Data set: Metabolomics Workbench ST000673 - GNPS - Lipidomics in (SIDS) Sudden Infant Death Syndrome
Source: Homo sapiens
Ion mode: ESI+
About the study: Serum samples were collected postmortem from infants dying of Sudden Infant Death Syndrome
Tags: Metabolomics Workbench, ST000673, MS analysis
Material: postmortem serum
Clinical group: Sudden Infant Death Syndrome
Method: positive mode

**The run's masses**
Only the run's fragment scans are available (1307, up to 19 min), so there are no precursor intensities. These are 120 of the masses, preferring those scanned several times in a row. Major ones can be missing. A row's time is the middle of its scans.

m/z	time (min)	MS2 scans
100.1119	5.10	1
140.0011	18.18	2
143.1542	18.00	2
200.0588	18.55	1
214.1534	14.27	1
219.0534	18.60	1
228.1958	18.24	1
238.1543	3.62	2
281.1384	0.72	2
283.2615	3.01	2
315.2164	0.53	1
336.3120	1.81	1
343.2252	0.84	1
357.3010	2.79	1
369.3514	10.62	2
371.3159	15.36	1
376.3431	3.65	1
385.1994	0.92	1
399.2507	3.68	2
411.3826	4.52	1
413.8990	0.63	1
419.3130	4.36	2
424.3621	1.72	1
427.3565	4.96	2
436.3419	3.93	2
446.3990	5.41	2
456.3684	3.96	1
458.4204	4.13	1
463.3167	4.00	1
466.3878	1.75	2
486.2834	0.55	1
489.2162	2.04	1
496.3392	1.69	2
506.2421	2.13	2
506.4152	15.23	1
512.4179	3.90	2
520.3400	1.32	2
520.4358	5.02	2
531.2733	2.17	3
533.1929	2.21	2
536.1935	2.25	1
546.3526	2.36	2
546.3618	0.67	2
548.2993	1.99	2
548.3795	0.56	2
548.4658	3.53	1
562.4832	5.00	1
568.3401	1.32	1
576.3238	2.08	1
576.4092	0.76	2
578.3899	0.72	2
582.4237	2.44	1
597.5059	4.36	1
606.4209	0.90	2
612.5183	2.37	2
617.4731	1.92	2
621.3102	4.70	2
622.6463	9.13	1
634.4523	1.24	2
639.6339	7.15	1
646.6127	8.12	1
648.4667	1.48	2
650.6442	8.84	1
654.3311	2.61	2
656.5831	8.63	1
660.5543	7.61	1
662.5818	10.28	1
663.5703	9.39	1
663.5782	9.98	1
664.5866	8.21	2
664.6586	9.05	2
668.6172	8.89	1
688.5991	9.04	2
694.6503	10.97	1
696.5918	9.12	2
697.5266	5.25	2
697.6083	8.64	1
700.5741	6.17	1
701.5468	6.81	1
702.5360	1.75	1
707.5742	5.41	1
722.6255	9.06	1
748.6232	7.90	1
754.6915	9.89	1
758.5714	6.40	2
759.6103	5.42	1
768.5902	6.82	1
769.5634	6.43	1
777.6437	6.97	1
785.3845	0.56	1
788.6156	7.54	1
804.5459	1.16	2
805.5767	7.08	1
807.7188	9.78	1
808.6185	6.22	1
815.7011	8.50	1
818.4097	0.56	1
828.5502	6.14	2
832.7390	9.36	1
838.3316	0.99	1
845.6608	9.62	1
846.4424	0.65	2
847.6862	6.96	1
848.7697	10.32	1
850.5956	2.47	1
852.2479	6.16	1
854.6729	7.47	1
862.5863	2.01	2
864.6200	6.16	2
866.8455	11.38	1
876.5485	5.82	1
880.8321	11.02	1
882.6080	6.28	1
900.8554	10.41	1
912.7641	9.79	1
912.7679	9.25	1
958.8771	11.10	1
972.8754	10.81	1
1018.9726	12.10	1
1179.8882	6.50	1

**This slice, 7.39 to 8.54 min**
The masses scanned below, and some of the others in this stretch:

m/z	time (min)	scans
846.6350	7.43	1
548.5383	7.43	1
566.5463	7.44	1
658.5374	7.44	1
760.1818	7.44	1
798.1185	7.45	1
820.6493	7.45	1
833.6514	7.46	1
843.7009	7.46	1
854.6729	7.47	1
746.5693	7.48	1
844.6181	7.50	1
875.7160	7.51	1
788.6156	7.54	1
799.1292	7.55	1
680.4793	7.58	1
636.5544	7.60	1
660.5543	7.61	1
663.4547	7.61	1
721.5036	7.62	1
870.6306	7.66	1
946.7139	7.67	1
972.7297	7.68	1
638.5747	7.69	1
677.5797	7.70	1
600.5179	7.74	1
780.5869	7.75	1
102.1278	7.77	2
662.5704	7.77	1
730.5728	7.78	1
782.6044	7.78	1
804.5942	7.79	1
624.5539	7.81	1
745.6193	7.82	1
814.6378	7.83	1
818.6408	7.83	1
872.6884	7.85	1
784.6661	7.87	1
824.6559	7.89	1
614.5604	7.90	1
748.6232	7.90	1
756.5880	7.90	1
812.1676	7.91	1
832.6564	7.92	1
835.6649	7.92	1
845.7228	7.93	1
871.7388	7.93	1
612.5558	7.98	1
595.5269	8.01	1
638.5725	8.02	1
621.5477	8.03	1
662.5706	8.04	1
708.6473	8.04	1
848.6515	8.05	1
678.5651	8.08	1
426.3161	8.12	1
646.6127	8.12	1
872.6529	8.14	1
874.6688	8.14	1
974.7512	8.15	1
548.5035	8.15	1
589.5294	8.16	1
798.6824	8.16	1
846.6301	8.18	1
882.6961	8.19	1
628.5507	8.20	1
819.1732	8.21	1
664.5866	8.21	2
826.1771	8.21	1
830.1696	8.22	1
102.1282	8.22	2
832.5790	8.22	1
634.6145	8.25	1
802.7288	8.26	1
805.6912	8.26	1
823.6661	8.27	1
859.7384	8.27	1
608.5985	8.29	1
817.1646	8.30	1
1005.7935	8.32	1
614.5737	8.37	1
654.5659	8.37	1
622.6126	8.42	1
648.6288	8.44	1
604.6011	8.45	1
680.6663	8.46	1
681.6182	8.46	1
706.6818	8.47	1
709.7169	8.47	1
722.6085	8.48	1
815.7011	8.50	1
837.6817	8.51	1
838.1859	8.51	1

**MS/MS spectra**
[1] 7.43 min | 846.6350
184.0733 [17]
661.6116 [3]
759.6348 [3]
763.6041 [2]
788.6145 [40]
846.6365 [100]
Ion formula probably C50H89NO7P+. This scan alone may not settle the call.

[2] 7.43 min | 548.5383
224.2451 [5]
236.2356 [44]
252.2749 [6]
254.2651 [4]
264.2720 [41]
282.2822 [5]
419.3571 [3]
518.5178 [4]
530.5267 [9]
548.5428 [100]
Losses from the precursor: H2O to 530.5267. Ion formula probably C36H70NO2+. Another ion of the same compound would help confirm this.

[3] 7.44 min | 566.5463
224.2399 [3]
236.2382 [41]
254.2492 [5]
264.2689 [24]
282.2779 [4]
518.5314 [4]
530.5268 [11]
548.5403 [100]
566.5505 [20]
Losses from the precursor: 2 H2O to 530.5268. Assigned ions: 548.5403 C36H70NO2+, 264.2689 C18H34N+, 236.2382 C16H30N+. Tentatively the lipid Cer 36:1;O2 (C36H71NO3, [M+H]+).

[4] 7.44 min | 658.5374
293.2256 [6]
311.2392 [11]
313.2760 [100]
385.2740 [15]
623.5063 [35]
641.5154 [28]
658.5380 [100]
Composition C41H72NO5+; not identified further.

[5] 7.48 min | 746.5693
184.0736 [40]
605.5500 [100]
Losses from the precursor: C2H8NO4P to 605.5500. Fragment formulas: 605.5500 C39H73O4+, 184.0736 C5H15NO4P+. Composition C41H81NO8P+; not identified further.

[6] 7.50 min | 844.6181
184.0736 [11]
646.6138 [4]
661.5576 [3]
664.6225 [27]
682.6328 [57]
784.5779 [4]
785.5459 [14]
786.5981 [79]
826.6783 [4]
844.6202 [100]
Losses from the precursor: C3H9N to 785.5459. Ion formula probably C48H88NNaO7P+. This scan alone may not settle the call.

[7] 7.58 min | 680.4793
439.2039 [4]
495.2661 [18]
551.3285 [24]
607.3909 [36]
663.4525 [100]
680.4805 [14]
Losses from the precursor: NH3 to 663.4525. Fragment formulas: 663.4525 C42H64O4P+, 607.3909 C38H56O4P+, 551.3285 C34H48O4P+, 495.2661 C30H40O4P+. [M+NH4]+ of C42H63O4P; probably Tris(2,4-di-tert-butylphenyl)phosphate, CC(C)(C)c1ccc(OP(=O)(Oc2ccc(C(C)(C)C)cc2C(C)(C)C)Oc2ccc(C(C)(C)C)cc2C(C)(C)C)c(C(C)(C)C)c1 or a near isomer.
Candidates for C42H63O4P [M+NH4]+, with the chance of each: Tris(2,4-di-tert-butylphenyl)phosphate, CC(C)(C)c1ccc(OP(=O)(Oc2ccc(C(C)(C)C)cc2C(C)(C)C)Oc2ccc(C(C)(C)C)cc2C(C)(C)C)c(C(C)(C)C)c1: 0.46; tris(3,5-ditert-butylphenyl) phosphate, CC(C)(C)c1cc(OP(=O)(Oc2cc(C(C)(C)C)cc(C(C)(C)C)c2)Oc2cc(C(C)(C)C)cc(C(C)(C)C)c2)cc(C(C)(C)C)c1: 0.04; none of these: 0.50

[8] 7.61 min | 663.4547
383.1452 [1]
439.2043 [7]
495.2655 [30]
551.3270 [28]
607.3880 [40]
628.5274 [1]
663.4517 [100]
Elutes with scan 7, and the two masses fit one molecule, C42H63O4P, as [M+NH4]+ there and [M+H]+ here. Tris(2,4-di-tert-butylphenyl)phosphate, C42H63O4P, [M+H]+, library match (level 2). SMILES CC(C)(C)c1ccc(OP(=O)(Oc2ccc(C(C)(C)C)cc2C(C)(C)C)Oc2ccc(C(C)(C)C)cc2C(C)(C)C)c(C(C)(C)C)c1

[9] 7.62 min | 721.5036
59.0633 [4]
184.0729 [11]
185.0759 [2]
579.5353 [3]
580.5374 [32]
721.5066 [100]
Ion formula probably C44H70N2O4P+. Another ion of the same compound would help confirm this.

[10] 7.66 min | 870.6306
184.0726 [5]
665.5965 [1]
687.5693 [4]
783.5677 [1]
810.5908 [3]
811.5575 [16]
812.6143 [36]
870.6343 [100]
Losses from the precursor: C3H9N to 811.5575. Ion formula probably C50H90NNaO7P+.

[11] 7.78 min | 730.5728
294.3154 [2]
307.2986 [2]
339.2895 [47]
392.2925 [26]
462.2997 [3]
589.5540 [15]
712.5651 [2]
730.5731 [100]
Losses from the precursor: C2H8NO4P to 589.5540. Assigned product ions: 589.5540 C39H73O3+, 462.2997 C23H45NO6P+, 392.2925 C20H43NO4P+, 339.2895 C21H39O3+, 307.2986 C21H39O+. Tentatively the lipid PE O-36:2 (C41H80NO7P, [M+H]+).

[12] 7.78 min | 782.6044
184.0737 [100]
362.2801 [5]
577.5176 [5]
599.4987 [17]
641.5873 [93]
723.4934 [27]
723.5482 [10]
Peaks explained: 641.5873 C43H77O3+, 577.5176 C37H69O4+, 362.2801 C19H41NO3P+, 184.0737 C5H15NO4P+. Formula only (level 4): ion C45H85NO7P+; adduct uncertain.

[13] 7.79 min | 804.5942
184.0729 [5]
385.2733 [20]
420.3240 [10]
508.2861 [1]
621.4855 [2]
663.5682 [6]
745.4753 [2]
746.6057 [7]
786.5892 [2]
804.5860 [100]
Composition C47H83NO7P+; not identified further.

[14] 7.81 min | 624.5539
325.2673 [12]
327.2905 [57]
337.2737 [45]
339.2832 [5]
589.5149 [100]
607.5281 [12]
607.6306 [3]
Fragments: 337.2737 C21H37O3+, 327.2905 C20H39O3+. Level 3: DG 17:0_18:2 | C38H70O5 | [M+NH4]+. Chain lengths come from the fragments; sn-positions and double-bond positions are open.

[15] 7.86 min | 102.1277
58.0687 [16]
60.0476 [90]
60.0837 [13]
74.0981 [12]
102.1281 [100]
Ion formula probably C6H16N+. Some main peaks are unassigned, so the spectrum may be mixed.

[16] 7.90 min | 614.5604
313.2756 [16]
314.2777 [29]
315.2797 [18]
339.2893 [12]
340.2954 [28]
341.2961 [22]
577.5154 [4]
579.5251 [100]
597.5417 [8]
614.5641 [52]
Losses from the precursor: H2O + NH3 to 579.5251. Ion formula probably C37H74NO5+. What was isolated is the M+2 isotope of that ion.

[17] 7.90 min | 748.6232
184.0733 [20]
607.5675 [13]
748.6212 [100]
Fragment formulas: 607.5675 C39H75O4+, 184.0733 C5H15NO4P+. C42H87NO7P+; most likely C42H86NO7P as [M+H]+. No structure assigned.

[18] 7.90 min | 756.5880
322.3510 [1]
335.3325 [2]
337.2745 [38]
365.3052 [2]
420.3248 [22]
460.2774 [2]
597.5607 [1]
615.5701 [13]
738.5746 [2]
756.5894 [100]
Assigned ions: 615.5701 C41H75O3+, 420.3248 C22H47NO4P+, 365.3052 C23H41O3+, 337.2745 C21H37O3+, 335.3325 C23H43O+. C43H83NO7P+; most likely C43H82NO7P as [M+H]+. No structure assigned.

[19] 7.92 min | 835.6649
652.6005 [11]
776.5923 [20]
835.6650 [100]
Losses from the precursor: C3H9N to 776.5923. C47H93N2NaO6P+; most likely C47H93N2O6P as [M+Na]+. No structure assigned.

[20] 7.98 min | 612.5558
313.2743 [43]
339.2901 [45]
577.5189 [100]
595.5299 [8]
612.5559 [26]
Peaks explained: 577.5189 C37H69O4+, 339.2901 C21H39O3+. Fragments are those of a diacylglycerol. Mass fits DG 16:0_18:1, C37H70O5, as [M+NH4]+.

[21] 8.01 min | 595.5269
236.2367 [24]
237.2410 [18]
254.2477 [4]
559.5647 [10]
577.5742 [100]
Comes out with scan 20, and the two masses fit one molecule, C37H70O5, as [M+NH4]+ there and [M+H]+ here. The ion is then C37H71O5+.

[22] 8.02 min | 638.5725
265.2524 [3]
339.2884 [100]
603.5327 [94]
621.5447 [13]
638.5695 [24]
Assigned ions: 603.5327 C39H71O4+, 339.2884 C21H39O3+. The fragments point to diacylglycerol: DG 18:1_18:1, C39H72O5, [M+NH4]+. Double-bond positions are not determined.

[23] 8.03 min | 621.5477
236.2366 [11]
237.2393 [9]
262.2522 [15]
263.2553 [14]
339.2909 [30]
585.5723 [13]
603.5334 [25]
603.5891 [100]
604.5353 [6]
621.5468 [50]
Comes out with scan 22, and the two masses fit one molecule, C39H72O5, as [M+NH4]+ there and [M+H]+ here. So this ion is probably C39H73O5+.

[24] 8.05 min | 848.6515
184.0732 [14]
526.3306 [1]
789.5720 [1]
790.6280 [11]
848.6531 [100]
Ion formula probably C50H91NO7P+.

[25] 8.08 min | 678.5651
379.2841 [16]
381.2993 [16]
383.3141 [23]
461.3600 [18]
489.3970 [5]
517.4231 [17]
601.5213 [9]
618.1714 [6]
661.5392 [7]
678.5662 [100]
Peaks explained: 661.5392 C41H73O6+, 601.5213 C39H69O4+, 517.4231 C33H57O4+, 383.3141 C23H43O4+, 381.2993 C23H41O4+, 379.2841 C23H39O4+. Level 3: TG 38:3 | C41H72O6 | [M+NH4]+.

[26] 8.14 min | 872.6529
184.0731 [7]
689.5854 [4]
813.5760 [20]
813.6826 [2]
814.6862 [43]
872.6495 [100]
Composition C50H92NNaO7P+; not identified further.

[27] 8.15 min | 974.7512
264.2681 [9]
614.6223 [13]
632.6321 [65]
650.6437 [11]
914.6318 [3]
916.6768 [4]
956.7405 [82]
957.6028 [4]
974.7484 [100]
Peaks explained: 956.7405 C54H102NO12+, 650.6437 C42H84NO3+, 632.6321 C42H82NO2+, 614.6223 C42H80NO+. C54H104NO13+; most likely C54H103NO13 as [M+H]+. No structure assigned.

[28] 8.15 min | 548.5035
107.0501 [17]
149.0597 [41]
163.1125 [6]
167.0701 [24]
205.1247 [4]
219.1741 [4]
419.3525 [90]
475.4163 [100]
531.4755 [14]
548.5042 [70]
Losses from the precursor: NH3 to 531.4755. Peaks explained: 475.4163 C31H55O3+, 419.3525 C27H47O3+, 167.0701 C9H11O3+, 149.0597 C9H9O2+. [M+NH4]+ of C35H62O3; probably Irganox 1076, CCCCCCCCCCCCCCCCCCOC(=O)CCc1cc(C(C)(C)C)c(O)c(C(C)(C)C)c1 or a near isomer.
Candidates for C35H62O3 [M+NH4]+, with the chance of each: Irganox 1076, CCCCCCCCCCCCCCCCCCOC(=O)CCc1cc(C(C)(C)C)c(O)c(C(C)(C)C)c1: 0.39; octadecyl 3-(2,3-ditert-butyl-4-hydroxyphenyl)propanoate, CCCCCCCCCCCCCCCCCCOC(=O)CCc1ccc(O)c(C(C)(C)C)c1C(C)(C)C: 0.03; none of these: 0.58

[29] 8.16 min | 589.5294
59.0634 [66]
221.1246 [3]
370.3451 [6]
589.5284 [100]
Composition C37H69N2O3+; not identified further. Another ion of the same compound would help confirm this.

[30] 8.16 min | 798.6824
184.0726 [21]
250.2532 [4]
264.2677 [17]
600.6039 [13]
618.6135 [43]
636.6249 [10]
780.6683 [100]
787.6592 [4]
Peaks explained: 780.6683 C47H90NO7+, 264.2677 C18H34N+, 250.2532 C17H32N+. C47H92NO8+; most likely C47H91NO8 as [M+H]+. No structure assigned. Class: Sphingolipids.

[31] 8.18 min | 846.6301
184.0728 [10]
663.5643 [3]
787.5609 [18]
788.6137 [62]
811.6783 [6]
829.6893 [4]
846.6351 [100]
Ion formula probably C48H90NNaO7P+.

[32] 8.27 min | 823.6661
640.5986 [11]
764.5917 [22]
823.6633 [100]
Losses from the precursor: C3H9N to 764.5917. Lipid SM 41:1;O2 (C46H93N2O6P, [M+Na]+); chains and positions are not fixed.

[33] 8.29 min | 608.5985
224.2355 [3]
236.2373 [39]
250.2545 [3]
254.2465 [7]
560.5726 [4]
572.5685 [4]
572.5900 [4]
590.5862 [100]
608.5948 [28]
Losses from the precursor: H2O to 590.5862. Fragments: 590.5862 C39H76NO2+, 254.2465 C16H32NO+, 236.2373 C16H30N+. Tentatively the lipid Cer 39:1;O2 (C39H77NO3, [M+H]+).

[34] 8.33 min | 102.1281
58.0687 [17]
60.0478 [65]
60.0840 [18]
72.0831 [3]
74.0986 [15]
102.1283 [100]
Ion formula probably C6H16N+. Some main peaks are unassigned, so the spectrum may be mixed.

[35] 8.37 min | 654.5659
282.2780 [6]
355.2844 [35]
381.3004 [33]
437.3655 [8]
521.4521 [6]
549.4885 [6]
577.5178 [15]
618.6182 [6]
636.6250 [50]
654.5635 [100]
Ion formula probably C39H76NO6+.

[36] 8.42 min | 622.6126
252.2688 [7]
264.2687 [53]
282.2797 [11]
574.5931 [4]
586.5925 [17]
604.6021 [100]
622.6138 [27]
Assigned product ions: 604.6021 C40H78NO2+, 586.5925 C40H76NO+, 264.2687 C18H34N+. The fragments point to ceramide: Cer 18:1;O2/22:0, C40H79NO3, [M+H]+. Double-bond positions are not determined.

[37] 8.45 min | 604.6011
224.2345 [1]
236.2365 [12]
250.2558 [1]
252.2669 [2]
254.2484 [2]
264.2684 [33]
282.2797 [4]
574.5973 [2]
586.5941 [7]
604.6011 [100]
Elutes with scan 36, and together they fit one molecule, C40H79NO3, as [M+H]+ there and [M+H-H2O]+ here. That would make the ion C40H78NO2+.

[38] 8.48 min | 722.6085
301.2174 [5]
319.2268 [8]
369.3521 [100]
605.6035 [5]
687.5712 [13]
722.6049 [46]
Peaks explained: 687.5712 C47H75O3+, 369.3521 C27H45+. Lipid CE 20:4;O2 (C47H76O4, [M+NH4]+); chains and positions are not fixed.

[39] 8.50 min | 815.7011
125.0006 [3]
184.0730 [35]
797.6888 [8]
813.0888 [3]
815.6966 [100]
Fragments: 797.6888 C47H94N2O5P+, 184.0730 C5H15NO4P+. [M+H]+ of SM 42:1;O2, C47H95N2O6P (rule-based lipid annotation). Only the total of carbons and double bonds is known.

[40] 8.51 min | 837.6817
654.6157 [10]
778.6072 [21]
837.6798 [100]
Comes out with scan 39, and together they fit one molecule, C47H95N2O6P, as [M+H]+ there and [M+Na]+ here. Losses from the precursor: C3H9N to 778.6072. Lipid SM 42:1;O2 (C47H95N2O6P, [M+Na]+); chains and positions are not fixed.

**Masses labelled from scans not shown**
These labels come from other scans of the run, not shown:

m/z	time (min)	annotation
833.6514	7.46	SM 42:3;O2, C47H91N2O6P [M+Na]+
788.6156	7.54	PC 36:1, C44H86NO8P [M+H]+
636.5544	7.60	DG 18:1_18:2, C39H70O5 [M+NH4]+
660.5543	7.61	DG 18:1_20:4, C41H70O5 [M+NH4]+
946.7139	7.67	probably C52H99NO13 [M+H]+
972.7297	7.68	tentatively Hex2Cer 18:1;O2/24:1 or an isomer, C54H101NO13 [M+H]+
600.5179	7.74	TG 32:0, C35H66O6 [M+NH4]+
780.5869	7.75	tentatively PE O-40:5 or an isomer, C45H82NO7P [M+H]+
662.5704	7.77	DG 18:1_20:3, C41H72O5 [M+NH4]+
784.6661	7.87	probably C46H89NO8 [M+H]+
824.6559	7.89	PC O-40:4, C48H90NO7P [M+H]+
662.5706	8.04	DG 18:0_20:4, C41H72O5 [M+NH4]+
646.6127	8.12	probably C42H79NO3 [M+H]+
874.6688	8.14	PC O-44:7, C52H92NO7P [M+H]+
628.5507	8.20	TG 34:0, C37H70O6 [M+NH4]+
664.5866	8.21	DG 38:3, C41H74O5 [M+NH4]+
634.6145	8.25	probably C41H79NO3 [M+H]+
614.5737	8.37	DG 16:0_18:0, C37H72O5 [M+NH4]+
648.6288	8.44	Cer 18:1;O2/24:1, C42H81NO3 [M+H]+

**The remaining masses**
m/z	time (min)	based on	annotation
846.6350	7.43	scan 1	tentatively C50H89NO7P+
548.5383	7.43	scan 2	tentatively C36H70NO2+
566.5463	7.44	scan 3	tentatively Cer 36:1;O2, C36H71NO3 [M+H]+
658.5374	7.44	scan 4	C41H72NO5+
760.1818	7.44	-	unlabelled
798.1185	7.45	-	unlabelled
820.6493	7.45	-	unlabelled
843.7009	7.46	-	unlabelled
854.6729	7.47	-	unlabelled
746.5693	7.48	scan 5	C41H81NO8P+
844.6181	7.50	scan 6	tentatively C48H88NNaO7P+
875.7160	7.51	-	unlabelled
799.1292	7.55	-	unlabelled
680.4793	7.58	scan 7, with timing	probably [M+NH4]+ of the molecule that gives 663.4547 (putatively Tris(2,4-di-tert-butylphenyl)phosphate), usually a lab contaminant
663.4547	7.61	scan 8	putatively Tris(2,4-di-tert-butylphenyl)phosphate, C42H63O4P [M+H]+, usually a lab contaminant
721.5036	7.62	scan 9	tentatively C44H70N2O4P+
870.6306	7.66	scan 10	tentatively C50H90NNaO7P+
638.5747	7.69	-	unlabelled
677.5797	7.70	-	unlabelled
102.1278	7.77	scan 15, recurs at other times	tentatively C6H16N+ (the spectrum may be mixed) (perhaps background, or a peak's tail)
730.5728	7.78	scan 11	tentatively PE O-36:2, C41H80NO7P [M+H]+
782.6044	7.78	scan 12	C45H85NO7P+
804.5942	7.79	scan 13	C47H83NO7P+
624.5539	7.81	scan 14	DG 17:0_18:2, C38H70O5 [M+NH4]+
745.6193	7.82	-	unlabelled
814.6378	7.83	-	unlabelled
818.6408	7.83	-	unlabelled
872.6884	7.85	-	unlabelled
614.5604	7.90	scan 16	perhaps an isotope peak of C37H74NO5+
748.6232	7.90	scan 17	probably C42H86NO7P [M+H]+
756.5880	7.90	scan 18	probably C43H82NO7P [M+H]+
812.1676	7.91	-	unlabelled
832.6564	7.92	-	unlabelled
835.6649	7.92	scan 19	probably C47H93N2O6P [M+Na]+
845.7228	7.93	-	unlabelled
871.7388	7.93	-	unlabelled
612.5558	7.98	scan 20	DG 16:0_18:1, C37H70O5 [M+NH4]+
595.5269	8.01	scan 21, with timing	probably [M+H]+ of the molecule that gives 612.5558 (DG 16:0_18:1)
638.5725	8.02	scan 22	DG 18:1_18:1, C39H72O5 [M+NH4]+
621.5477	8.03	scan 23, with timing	probably [M+H]+ of the molecule that gives 638.5725 (DG 18:1_18:1)
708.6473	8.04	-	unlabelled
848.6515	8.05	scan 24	tentatively C50H91NO7P+
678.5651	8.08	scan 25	TG 38:3, C41H72O6 [M+NH4]+
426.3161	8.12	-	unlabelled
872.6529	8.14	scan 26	probably C50H92NNaO7P+
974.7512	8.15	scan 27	probably C54H103NO13 [M+H]+
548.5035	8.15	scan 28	likely Irganox 1076 or an isomer, C35H62O3 [M+NH4]+, usually a lab contaminant
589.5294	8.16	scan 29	probably C37H69N2O3+
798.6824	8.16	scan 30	probably C47H91NO8 [M+H]+
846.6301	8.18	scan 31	tentatively C48H90NNaO7P+
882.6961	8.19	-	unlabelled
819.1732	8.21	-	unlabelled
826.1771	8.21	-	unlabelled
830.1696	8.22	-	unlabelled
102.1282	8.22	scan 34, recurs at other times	tentatively C6H16N+ (the spectrum may be mixed) (perhaps background, or a peak's tail)
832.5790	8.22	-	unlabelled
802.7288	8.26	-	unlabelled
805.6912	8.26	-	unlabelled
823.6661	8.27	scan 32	SM 41:1;O2, C46H93N2O6P [M+Na]+
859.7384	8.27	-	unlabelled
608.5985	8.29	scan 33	tentatively Cer 39:1;O2, C39H77NO3 [M+H]+
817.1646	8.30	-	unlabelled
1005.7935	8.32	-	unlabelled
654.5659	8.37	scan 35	tentatively C39H76NO6+
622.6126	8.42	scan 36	Cer 18:1;O2/22:0, C40H79NO3 [M+H]+
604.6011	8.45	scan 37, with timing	probably [M+H-H2O]+ of the molecule that gives 622.6126 (Cer 18:1;O2/22:0)
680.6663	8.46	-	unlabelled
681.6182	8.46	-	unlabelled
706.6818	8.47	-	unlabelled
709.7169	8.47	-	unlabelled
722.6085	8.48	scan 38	CE 20:4;O2, C47H76O4 [M+NH4]+
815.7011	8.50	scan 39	SM 42:1;O2, C47H95N2O6P [M+H]+
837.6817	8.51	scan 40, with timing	probably [M+Na]+ of the molecule that gives 815.7011 (SM 42:1;O2)
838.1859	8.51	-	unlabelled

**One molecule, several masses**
- At 7.61 min, 2 masses probably come from one molecule, putatively Tris(2,4-di-tert-butylphenyl)phosphate (C42H63O4P), usually a lab contaminant: 663.4547 [M+H]+ and 680.4793 [M+NH4]+.
- At 7.98 min, 2 masses probably come from one molecule, DG 16:0_18:1 (C37H70O5): 612.5558 [M+NH4]+ and 595.5269 [M+H]+.
- At 8.02 min, 2 masses probably come from one molecule, DG 18:1_18:1 (C39H72O5): 638.5725 [M+NH4]+ and 621.5477 [M+H]+.
- At 8.42 min, 2 masses probably come from one molecule, Cer 18:1;O2/22:0 (C40H79NO3): 622.6126 [M+H]+ and 604.6011 [M+H-H2O]+.
- At 8.50 min, 2 masses probably come from one molecule, SM 42:1;O2 (C47H95N2O6P): 815.7011 [M+H]+ and 837.6817 [M+Na]+.